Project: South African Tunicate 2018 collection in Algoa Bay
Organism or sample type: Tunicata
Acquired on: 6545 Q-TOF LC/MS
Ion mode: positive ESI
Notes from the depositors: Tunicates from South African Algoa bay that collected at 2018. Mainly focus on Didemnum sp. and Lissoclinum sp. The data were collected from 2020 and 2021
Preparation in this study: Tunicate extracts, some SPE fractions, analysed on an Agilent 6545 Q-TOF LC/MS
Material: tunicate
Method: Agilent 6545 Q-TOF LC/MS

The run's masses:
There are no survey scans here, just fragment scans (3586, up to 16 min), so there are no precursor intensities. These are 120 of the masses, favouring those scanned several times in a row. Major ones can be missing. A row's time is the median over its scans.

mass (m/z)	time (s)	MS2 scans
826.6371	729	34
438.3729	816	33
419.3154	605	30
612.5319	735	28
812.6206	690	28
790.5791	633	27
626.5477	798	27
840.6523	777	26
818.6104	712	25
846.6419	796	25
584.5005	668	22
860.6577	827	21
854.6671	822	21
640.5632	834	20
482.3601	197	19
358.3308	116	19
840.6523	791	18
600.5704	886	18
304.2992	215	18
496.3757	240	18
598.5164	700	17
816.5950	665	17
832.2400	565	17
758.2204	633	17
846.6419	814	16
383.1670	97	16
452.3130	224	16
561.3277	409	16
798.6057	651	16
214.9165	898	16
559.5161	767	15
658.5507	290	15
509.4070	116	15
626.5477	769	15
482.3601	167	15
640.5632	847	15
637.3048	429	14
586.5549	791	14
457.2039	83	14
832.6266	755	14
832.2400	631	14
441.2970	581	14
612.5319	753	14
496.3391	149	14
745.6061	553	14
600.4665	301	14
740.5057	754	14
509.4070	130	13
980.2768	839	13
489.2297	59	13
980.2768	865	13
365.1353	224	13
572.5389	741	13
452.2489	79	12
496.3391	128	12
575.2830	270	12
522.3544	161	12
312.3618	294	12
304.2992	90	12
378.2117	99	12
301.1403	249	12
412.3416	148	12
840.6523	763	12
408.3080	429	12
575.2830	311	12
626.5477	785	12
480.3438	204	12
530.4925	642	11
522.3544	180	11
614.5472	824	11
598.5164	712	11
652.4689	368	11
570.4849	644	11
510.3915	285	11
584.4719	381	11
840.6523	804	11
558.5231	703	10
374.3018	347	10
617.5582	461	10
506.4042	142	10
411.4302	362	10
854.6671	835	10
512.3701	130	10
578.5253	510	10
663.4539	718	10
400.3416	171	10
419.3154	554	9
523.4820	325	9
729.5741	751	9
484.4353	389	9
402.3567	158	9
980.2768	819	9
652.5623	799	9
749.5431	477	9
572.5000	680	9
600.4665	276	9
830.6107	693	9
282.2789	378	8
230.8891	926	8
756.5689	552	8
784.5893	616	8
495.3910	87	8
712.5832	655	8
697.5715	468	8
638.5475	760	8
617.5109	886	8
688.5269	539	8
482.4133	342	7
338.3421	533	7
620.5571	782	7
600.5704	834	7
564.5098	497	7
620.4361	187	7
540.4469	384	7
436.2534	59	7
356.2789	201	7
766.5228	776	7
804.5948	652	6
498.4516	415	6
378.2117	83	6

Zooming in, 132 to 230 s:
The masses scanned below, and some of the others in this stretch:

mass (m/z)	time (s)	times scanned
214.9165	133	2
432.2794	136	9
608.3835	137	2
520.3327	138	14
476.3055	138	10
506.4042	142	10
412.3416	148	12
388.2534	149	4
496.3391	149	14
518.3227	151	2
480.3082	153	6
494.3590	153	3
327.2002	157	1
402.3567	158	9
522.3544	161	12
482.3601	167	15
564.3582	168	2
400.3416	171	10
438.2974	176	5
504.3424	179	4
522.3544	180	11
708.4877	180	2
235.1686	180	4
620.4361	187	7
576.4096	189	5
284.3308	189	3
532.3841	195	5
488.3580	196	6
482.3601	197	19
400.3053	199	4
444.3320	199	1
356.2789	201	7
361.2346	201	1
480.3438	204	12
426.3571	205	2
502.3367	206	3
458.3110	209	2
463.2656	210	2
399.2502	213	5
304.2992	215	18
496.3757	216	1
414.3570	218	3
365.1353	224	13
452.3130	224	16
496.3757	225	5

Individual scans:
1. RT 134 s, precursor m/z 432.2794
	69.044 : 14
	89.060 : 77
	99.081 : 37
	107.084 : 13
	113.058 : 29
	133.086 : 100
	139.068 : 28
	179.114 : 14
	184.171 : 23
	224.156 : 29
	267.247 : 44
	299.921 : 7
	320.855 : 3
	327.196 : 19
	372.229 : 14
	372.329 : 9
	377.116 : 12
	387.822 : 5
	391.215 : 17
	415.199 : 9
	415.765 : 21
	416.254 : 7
The ion is C18H42NO10+. A better scan would help confirm this.

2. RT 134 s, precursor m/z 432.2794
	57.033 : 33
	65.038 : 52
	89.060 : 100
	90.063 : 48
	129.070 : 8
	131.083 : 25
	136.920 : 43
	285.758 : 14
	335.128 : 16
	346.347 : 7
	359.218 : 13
Ion formula probably C18H42NO10+. A better scan would help confirm this. Confidence 0.90.
Annotated peaks: 129.070 = C10H9+; 89.060 = C4H9O2+; 65.038 = C5H5+; 57.033 = C3H5O+

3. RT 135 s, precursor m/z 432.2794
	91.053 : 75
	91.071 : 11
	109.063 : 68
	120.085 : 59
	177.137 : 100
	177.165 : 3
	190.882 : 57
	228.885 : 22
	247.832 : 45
Ion formula probably C18H42NO10+. A better scan would help confirm this. Much of the strong signal is not assigned to this ion.

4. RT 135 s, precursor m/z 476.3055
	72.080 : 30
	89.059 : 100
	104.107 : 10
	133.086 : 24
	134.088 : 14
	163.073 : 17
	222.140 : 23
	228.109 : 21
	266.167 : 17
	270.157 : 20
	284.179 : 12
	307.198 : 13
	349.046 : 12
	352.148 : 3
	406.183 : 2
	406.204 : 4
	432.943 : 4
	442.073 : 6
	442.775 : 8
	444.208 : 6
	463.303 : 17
Ion formula probably C20H46NO11+. Confidence 0.79.
Annotated peaks: 222.140 = C17H18+•; 133.086 = C6H13O3+; 89.059 = C4H9O2+

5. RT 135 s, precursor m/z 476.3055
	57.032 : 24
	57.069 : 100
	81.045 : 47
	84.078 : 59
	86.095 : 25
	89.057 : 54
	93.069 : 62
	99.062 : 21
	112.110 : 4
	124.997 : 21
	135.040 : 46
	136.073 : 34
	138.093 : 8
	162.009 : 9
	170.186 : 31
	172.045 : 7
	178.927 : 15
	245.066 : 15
Ion formula probably C20H46NO11+. A better scan would help confirm this.

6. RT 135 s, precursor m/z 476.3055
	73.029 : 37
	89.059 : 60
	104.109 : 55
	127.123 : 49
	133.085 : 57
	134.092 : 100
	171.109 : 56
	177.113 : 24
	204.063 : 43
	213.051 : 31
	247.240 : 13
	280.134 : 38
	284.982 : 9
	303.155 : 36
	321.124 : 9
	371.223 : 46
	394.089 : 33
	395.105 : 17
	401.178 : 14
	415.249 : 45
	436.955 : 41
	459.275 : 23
Ion formula probably C20H46NO11+. Much of the strong signal is not assigned to this ion.

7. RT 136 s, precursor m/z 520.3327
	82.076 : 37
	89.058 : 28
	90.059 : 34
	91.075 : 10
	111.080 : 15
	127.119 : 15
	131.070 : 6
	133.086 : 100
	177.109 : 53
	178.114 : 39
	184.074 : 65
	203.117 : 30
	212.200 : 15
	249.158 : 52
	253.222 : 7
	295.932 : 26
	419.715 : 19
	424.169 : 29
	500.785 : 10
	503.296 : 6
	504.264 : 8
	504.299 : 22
Fragments with one fitting formula: 133.086 C6H13O3+, 131.070 C6H11O3+, 91.075 C4H11O2+. Often a marker: 133.086 (polyethylene glycol unit); isomers are possible.

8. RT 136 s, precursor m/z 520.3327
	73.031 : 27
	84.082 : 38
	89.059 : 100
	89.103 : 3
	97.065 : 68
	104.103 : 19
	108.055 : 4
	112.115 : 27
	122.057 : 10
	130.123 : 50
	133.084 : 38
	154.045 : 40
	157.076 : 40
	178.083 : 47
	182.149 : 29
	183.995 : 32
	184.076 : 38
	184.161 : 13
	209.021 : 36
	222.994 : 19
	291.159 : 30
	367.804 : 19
Fragments with one fitting formula: 157.076 C10H9N2+, 130.123 C7H16NO+, 89.059 C4H9O2+, 84.082 C5H10N+. Often a marker: 89.059 (polyethylene glycol unit), 84.082 (lysine or pipecolate immonium); isomers are possible.

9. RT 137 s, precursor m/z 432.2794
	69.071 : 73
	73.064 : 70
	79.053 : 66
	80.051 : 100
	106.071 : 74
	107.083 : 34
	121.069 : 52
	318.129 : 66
Ion formula probably C18H42NO10+. A better scan would help confirm this. Much of the strong signal is not assigned to this ion.

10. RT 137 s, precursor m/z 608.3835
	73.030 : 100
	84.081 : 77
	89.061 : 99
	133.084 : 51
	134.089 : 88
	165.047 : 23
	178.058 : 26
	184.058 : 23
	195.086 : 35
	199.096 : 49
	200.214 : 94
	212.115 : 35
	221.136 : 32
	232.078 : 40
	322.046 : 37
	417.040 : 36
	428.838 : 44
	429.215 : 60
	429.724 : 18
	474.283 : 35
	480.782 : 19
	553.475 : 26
Ion formula probably C26H58NO14+. A better scan would help confirm this.

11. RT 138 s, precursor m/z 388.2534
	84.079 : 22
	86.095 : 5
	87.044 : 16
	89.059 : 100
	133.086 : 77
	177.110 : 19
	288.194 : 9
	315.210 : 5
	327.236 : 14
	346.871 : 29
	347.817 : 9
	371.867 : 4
Likely Octaethylene glycol, OCCOCCOCCOCCOCCOCCOCCOCCO (C16H34O9, [M+NH4]+). Confidence 0.81. Class: Organooxygen compounds. A better scan would help confirm this.
Chance of each structure for C16H34O9 [M+NH4]+: Octaethylene glycol, OCCOCCOCCOCCOCCOCCOCCOCCO (0.81); something else (0.19)
Annotated peaks: 133.086 = C6H13O3+ (piece *CCOCCOCCO); 89.059 = C4H9O2+ (piece *CCOCCO); 87.044 = C4H7O2+

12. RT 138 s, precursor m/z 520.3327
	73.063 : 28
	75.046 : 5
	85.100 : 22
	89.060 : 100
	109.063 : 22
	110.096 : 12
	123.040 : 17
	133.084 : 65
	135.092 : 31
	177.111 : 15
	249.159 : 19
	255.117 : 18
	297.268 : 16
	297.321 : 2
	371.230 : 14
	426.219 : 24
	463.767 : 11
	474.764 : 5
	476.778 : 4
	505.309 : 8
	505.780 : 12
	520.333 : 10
Likely undecaethylene glycol, OCCOCCOCCOCCOCCOCCOCCOCCOCCOCCOCCO (C22H46O12, [M+NH4]+).

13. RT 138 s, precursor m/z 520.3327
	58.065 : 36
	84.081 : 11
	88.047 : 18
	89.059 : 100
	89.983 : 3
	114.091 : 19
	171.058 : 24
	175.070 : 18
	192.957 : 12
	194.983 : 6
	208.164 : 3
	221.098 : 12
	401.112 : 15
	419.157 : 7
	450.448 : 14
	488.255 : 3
Ion formula probably C22H50NO12+. Confidence 0.79.
Annotated peaks: 89.059 = C4H9O2+

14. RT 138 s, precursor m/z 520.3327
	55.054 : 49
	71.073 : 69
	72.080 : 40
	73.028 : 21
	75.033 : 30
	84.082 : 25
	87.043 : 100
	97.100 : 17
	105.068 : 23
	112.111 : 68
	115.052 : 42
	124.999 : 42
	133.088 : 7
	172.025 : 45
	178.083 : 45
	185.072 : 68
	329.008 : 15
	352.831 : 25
The ion is C22H50NO12+. A better scan would help confirm this.

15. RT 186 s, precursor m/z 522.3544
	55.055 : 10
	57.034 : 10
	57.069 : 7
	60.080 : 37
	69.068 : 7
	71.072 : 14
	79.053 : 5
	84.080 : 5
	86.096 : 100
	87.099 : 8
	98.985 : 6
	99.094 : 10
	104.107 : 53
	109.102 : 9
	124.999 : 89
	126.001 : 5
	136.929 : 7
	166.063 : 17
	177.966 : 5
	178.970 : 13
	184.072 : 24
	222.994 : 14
The ion is C26H53NO7P+. Confidence 0.99.
Annotated peaks: 184.072 = C5H15NO4P+; 166.063 = C5H13NO3P+; 109.102 = C8H13+; 104.107 = C5H14NO+; 98.985 = H4O4P+; 86.096 = C5H12N+; 84.080 = C5H10N+; 79.053 = C6H7+; 57.069 = C4H9+; 57.034 = C3H5O+; 55.055 = C4H7+

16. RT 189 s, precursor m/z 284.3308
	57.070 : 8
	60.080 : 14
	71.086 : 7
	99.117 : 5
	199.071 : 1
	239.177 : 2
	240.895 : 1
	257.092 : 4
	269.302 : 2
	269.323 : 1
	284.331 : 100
The ion is C19H42N+. Confidence 0.98. Class: Organonitrogen compounds. A better scan would help confirm this.
Annotated peaks: 284.331 = C19H42N+ (precursor); 99.117 = C7H15+; 71.086 = C5H11+; 60.080 = C3H10N+; 57.070 = C4H9+

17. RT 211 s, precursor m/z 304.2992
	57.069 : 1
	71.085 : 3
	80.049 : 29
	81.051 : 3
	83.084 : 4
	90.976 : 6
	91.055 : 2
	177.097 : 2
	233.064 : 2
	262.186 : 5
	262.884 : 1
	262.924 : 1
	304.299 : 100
The ion is C21H38N+. Confidence 0.98. Class: Pyridines and derivatives. A better scan would help confirm this.
Annotated peaks: 304.299 = C21H38N+ (precursor); 91.055 = C7H7+; 80.049 = C5H6N+; 71.085 = C5H11+

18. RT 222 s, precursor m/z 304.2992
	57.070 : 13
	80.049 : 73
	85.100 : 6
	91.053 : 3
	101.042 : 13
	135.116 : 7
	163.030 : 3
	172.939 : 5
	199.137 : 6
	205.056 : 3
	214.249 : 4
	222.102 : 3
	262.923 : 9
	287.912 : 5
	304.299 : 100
The ion is C21H38N+. Confidence 0.97. Class: Pyridines and derivatives. A better scan would help confirm this.
Annotated peaks: 304.299 = C21H38N+ (precursor); 135.116 = C10H15+; 80.049 = C5H6N+; 57.070 = C4H9+

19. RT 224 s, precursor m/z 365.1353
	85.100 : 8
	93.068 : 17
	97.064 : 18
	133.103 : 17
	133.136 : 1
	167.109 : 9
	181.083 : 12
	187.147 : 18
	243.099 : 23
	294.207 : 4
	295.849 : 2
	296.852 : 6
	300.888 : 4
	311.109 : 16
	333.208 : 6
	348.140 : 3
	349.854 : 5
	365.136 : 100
Ion formula probably C20H22NaO5+. A better scan would help confirm this.

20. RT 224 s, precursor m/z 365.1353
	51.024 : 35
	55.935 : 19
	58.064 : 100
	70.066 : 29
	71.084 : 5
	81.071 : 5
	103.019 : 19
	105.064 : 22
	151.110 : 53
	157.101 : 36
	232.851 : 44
Fragments with one fitting formula: 157.101 C12H13+, 70.066 C4H8N+. Often a marker: 70.066 (proline immonium); isomers are possible.

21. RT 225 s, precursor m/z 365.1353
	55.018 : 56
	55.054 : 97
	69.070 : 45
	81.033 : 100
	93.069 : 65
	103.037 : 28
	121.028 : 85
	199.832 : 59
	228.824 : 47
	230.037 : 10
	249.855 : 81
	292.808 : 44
Ion formula probably C20H22NaO5+. A better scan would help confirm this. Confidence 0.77.
Annotated peaks: 121.028 = C7H5O2+; 93.069 = C7H9+; 81.033 = C5H5O+; 69.070 = C5H9+; 55.054 = C4H7+; 55.018 = C3H3O+

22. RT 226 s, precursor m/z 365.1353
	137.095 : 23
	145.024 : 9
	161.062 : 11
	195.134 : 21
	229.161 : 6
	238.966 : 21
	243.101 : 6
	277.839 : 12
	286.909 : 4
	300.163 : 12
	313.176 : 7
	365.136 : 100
Ion formula probably C20H22NaO5+. A better scan would help confirm this.

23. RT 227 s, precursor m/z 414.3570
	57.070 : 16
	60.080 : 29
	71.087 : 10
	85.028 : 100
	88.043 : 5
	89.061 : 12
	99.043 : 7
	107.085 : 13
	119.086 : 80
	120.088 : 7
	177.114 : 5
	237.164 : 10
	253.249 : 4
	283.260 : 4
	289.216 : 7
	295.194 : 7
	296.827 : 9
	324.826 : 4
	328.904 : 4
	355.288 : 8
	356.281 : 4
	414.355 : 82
The ion is C24H48NO4+. Confidence 0.98. Class: Fatty Acyls. A better scan would help confirm this.
Annotated peaks: 414.355 = C24H48NO4+ (precursor); 119.086 = C9H11+; 107.085 = C8H11+; 85.028 = C4H5O2+; 60.080 = C3H10N+; 57.070 = C4H9+

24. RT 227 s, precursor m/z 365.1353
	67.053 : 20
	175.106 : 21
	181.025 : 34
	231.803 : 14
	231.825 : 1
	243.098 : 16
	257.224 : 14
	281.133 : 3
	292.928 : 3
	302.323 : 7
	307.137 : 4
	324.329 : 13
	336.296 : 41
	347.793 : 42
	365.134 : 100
Ion formula probably C20H22NaO5+. A better scan would help confirm this.

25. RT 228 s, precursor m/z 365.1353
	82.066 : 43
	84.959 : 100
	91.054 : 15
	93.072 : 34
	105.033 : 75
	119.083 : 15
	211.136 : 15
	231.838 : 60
Ion formula probably C20H22NaO5+. A better scan would help confirm this. Much of the strong signal is not assigned to this ion.

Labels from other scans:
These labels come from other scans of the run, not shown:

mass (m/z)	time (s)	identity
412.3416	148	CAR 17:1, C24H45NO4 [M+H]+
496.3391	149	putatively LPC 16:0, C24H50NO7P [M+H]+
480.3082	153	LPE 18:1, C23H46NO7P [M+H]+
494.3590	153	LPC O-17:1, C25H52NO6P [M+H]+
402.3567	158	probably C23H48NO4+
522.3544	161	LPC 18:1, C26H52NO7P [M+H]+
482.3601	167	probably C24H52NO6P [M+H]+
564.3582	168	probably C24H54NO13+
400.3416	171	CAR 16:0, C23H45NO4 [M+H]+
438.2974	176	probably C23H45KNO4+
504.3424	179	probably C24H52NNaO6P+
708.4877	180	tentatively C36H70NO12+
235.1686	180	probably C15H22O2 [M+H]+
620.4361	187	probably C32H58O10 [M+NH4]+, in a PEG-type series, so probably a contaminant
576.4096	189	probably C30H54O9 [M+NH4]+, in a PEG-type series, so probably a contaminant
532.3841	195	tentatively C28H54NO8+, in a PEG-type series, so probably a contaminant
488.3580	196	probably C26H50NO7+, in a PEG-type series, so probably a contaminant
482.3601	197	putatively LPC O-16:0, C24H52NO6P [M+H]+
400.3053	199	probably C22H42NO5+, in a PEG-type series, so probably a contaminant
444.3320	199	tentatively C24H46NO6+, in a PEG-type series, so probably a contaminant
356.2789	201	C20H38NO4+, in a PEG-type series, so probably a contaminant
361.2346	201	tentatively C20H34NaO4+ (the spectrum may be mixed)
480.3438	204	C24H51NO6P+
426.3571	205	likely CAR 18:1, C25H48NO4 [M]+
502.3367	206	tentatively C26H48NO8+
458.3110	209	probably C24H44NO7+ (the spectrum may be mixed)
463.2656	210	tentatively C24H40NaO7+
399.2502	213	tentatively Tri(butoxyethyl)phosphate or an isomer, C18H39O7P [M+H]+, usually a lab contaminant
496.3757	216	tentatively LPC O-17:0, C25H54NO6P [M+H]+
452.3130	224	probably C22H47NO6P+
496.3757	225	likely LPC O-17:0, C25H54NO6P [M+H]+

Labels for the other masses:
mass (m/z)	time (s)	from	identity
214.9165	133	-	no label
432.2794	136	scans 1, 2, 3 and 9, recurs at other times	probably C18H42NO10+ (perhaps background, or a peak's tail)
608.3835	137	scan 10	tentatively C26H58NO14+
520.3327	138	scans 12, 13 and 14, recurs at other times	likely undecaethylene glycol, C22H46O12 [M+NH4]+, usually a lab contaminant (perhaps background, or a peak's tail)
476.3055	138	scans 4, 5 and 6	tentatively C20H46NO11+
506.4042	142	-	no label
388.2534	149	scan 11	likely Octaethylene glycol, C16H34O9 [M+NH4]+, usually a lab contaminant
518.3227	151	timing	probably [M+Na]+ of the molecule that gives 496.3391 (putatively LPC 16:0)
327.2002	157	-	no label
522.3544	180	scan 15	C26H53NO7P+
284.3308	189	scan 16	probably C19H42N+
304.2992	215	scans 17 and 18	probably C21H38N+
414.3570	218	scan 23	probably C24H48NO4+
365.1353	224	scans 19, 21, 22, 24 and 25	tentatively C20H22NaO5+

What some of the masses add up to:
- At 149 s, 2 masses probably come from one molecule, putatively LPC 16:0 (C24H50NO7P): 496.3391 [M+H]+ and 518.3227 [M+Na]+.